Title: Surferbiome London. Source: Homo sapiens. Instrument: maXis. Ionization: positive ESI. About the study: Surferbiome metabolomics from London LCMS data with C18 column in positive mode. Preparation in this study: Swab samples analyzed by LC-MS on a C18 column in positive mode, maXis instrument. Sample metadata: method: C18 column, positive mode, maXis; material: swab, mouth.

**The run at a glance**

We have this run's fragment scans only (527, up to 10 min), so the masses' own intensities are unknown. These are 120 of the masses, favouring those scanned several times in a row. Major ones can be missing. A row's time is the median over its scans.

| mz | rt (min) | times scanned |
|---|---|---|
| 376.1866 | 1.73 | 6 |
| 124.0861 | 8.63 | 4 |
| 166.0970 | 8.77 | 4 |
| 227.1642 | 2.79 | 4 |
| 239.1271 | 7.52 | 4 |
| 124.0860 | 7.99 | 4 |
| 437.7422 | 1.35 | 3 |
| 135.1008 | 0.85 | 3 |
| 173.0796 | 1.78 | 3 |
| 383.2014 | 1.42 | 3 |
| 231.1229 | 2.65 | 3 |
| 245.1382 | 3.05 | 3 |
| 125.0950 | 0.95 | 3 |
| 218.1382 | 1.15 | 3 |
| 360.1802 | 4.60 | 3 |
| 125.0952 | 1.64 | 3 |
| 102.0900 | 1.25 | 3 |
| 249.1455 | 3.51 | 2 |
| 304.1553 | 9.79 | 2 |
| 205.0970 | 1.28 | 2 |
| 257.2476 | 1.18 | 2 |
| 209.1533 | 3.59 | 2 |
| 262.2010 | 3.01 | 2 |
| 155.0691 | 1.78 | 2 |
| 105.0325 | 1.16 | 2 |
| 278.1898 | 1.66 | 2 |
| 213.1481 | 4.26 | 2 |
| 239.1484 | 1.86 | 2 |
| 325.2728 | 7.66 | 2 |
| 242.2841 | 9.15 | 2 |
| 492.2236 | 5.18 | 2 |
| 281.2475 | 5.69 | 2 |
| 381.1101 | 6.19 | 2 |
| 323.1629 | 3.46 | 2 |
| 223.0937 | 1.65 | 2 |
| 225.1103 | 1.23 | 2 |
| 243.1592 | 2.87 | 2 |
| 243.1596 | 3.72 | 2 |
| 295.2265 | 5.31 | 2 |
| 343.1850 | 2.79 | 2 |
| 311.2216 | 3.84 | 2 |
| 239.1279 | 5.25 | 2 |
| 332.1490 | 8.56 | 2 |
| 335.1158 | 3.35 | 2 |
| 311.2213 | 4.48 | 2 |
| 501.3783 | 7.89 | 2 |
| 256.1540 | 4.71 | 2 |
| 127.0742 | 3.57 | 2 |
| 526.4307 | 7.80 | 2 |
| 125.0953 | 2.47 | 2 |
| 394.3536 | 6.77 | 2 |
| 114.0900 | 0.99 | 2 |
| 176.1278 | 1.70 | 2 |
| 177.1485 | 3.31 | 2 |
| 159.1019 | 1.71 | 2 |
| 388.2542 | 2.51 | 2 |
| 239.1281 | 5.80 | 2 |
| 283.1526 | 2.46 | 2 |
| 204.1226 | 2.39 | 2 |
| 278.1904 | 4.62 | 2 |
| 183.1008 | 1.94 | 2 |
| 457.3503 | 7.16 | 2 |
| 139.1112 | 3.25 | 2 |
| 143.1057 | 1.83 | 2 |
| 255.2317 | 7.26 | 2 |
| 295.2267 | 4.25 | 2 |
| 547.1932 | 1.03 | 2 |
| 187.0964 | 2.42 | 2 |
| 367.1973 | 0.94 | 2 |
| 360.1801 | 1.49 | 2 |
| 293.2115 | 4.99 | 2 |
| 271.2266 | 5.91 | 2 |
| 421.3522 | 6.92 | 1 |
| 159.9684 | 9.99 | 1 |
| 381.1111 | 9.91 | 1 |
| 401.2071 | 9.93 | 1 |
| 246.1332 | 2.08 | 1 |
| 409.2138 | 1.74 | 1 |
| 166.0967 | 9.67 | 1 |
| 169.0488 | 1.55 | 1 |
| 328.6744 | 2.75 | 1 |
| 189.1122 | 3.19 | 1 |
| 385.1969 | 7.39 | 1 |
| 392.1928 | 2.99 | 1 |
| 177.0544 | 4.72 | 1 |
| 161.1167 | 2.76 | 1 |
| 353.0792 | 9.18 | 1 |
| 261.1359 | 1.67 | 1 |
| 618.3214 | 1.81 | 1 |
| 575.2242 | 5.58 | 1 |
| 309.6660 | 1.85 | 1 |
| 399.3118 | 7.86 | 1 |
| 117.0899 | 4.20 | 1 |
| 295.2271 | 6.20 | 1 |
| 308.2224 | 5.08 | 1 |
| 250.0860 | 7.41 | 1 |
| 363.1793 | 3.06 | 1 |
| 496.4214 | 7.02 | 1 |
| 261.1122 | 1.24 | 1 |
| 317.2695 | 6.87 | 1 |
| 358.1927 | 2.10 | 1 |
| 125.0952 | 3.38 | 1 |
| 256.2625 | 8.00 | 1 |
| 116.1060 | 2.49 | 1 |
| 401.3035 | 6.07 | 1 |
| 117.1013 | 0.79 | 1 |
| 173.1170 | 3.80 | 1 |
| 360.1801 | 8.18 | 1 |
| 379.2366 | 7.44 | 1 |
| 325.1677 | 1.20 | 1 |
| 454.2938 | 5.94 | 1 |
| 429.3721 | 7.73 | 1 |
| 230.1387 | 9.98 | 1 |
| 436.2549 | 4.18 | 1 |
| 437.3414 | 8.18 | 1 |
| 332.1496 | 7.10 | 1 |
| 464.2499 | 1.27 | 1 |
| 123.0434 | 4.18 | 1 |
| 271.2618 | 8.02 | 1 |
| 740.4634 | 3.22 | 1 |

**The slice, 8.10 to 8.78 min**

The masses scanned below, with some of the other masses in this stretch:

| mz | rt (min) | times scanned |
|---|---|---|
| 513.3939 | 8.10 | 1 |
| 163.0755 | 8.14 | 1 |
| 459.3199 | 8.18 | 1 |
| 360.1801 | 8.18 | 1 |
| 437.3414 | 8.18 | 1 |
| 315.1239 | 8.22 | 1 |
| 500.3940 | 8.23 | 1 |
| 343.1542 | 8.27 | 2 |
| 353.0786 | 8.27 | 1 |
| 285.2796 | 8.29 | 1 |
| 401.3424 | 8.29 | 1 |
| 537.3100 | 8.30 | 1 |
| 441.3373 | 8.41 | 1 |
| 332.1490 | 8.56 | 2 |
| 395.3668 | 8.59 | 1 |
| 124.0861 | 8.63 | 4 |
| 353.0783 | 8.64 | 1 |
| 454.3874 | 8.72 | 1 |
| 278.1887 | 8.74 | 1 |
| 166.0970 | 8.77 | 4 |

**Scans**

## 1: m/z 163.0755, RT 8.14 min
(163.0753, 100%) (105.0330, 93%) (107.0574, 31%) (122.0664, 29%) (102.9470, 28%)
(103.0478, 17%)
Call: Likely formula C10H10O2 ([M+H]+, ion C10H11O2+).

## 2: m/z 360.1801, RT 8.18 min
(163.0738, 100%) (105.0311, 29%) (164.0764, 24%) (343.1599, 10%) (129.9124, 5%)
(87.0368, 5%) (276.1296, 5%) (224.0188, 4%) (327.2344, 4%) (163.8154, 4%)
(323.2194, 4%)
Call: Ion formula C20H26NO5+; adduct and structure open. A better scan would help confirm this.

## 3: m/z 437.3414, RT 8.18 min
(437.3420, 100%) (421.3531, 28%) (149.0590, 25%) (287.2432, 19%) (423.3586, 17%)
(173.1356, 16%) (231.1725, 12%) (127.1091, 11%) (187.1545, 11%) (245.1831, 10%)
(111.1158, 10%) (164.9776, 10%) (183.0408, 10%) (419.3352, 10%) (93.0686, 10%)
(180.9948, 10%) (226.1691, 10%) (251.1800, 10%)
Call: Tentative composition C30H45O2+. A better scan would help confirm this.

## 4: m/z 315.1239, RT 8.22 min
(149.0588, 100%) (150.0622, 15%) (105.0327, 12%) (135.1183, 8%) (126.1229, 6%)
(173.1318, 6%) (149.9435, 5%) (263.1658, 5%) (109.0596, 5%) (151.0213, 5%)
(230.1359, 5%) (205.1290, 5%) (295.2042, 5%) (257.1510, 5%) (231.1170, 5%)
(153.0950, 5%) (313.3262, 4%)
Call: [M+H]+ of C18H18O5; a weak lead is Diethylene glycol dibenzoate, O=C(OCCOCCOC(=O)c1ccccc1)c1ccccc1 or something close to it. A better scan would help confirm this.
Chance of each structure for C18H18O5 [M+H]+:
- Diethylene glycol dibenzoate, O=C(OCCOCCOC(=O)c1ccccc1)c1ccccc1 0.31
- none of these 0.69

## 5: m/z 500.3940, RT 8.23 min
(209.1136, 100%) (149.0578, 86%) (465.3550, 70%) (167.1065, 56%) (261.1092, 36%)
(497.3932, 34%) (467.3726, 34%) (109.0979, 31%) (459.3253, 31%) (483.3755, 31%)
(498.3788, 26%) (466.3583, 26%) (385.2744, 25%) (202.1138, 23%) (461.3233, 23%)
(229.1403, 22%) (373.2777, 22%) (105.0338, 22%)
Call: Fragments: 465.3550 C28H49O5+, 167.1065 C10H15O2+, 105.0338 C7H5O+. Tentative composition C28H54NO6+. Some main peaks are unassigned, so the spectrum may be mixed.

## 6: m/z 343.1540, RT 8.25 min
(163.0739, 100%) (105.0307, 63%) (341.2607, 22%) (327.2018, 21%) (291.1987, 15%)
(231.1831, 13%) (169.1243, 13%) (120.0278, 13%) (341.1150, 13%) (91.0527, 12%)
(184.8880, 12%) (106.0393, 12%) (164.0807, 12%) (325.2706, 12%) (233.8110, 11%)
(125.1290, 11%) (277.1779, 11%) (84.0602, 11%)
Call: Likely Di(propylene glycol) dibenzoate, CC(COCC(C)OC(=O)c1ccccc1)OC(=O)c1ccccc1 or a close isomer (C20H22O5, [M+H]+). Some main peaks are unassigned, so the spectrum may be mixed.

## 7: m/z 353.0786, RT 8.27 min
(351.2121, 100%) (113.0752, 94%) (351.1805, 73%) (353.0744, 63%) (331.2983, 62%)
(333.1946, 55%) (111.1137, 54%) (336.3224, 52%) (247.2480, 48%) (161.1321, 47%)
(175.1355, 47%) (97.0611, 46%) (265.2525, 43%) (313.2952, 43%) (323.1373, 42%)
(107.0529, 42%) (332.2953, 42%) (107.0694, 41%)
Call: Fragments with one fitting formula: 161.1321 C12H17+, 107.0694 C4H11O3+.

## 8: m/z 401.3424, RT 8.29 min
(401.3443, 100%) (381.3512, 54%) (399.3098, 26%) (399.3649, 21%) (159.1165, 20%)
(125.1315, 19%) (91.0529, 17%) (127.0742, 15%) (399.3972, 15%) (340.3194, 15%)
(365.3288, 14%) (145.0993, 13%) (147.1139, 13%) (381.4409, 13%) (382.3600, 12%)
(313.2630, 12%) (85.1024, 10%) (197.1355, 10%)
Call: Fragments with one fitting formula: 159.1165 C12H15+, 125.1315 C9H17+.

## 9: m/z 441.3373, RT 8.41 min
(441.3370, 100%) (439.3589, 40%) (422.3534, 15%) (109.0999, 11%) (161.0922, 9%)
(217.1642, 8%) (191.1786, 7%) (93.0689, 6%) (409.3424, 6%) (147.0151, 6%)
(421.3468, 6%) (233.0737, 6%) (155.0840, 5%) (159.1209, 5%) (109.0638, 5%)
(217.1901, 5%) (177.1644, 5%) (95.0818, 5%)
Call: Fragments: 191.1786 C14H23+, 155.0840 C12H11+, 109.0999 C8H13+, 93.0689 C7H9+. Tentative composition C29H45O3+.

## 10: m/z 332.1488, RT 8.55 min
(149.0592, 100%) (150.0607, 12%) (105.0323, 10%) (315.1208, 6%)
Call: Tentative composition C18H22NO5+. This ion alone may not settle the call.

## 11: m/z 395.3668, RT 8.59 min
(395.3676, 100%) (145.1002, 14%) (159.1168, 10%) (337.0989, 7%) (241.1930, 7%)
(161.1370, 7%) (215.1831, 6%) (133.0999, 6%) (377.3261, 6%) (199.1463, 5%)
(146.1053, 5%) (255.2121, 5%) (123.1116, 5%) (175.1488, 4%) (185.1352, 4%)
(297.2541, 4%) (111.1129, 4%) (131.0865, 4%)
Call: Assigned ions: 159.1168 C12H15+, 145.1002 C11H13+. Tentative composition C29H47+.

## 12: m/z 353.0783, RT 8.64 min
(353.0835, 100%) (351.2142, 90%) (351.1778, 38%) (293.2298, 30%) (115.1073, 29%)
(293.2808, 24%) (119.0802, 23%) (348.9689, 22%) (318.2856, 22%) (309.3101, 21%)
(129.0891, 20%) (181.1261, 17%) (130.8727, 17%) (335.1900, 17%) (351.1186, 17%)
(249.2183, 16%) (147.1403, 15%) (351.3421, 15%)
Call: Fragments with one fitting formula: 119.0802 C4H11N2O2+.

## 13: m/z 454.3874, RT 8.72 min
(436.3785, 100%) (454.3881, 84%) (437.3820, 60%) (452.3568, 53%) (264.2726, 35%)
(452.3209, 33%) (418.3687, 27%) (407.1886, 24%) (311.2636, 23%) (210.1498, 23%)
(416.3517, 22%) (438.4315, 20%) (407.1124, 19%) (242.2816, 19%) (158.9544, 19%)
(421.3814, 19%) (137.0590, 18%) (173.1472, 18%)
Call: Tentative composition C27H52NO4+. A better scan would help confirm this.

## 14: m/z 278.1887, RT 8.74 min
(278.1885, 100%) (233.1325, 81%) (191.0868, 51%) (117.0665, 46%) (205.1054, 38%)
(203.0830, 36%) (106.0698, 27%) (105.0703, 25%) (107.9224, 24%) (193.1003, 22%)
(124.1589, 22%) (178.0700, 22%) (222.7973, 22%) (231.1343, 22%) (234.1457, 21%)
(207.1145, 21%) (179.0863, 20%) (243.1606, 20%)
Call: Ion formula C20H24N+; adduct and structure open. A better scan would help confirm this. Some main peaks are unassigned, so the spectrum may be mixed.

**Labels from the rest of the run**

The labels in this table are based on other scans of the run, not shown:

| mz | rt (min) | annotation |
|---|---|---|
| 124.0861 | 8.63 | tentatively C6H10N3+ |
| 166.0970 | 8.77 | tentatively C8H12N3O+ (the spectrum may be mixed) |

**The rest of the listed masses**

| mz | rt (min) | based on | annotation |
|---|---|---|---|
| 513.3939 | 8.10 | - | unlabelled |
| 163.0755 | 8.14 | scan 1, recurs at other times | probably C10H10O2 [M+H]+ (perhaps background, or a peak's tail) |
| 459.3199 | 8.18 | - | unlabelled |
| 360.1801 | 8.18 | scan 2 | probably C20H26NO5+ |
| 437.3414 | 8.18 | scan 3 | tentatively C30H45O2+ |
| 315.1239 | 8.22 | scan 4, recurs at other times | tentatively Diethylene glycol dibenzoate or an isomer, C18H18O5 [M+H]+, usually a lab contaminant (perhaps background, or a peak's tail) |
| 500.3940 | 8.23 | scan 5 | tentatively C28H54NO6+ (the spectrum may be mixed) |
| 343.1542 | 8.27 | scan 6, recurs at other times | likely Di(propylene glycol) dibenzoate or an isomer, C20H22O5 [M+H]+ (the spectrum may be mixed), usually a lab contaminant (perhaps background, or a peak's tail) |
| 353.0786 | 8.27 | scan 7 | unlabelled |
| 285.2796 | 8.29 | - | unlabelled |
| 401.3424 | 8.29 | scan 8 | unlabelled |
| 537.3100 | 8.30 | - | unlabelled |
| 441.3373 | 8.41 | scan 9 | tentatively C29H45O3+ |
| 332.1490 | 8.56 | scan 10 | tentatively C18H22NO5+ |
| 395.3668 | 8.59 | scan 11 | tentatively C29H47+ |
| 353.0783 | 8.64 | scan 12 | unlabelled |
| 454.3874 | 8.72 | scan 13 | tentatively C27H52NO4+ |
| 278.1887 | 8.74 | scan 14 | probably C20H24N+ (the spectrum may be mixed) |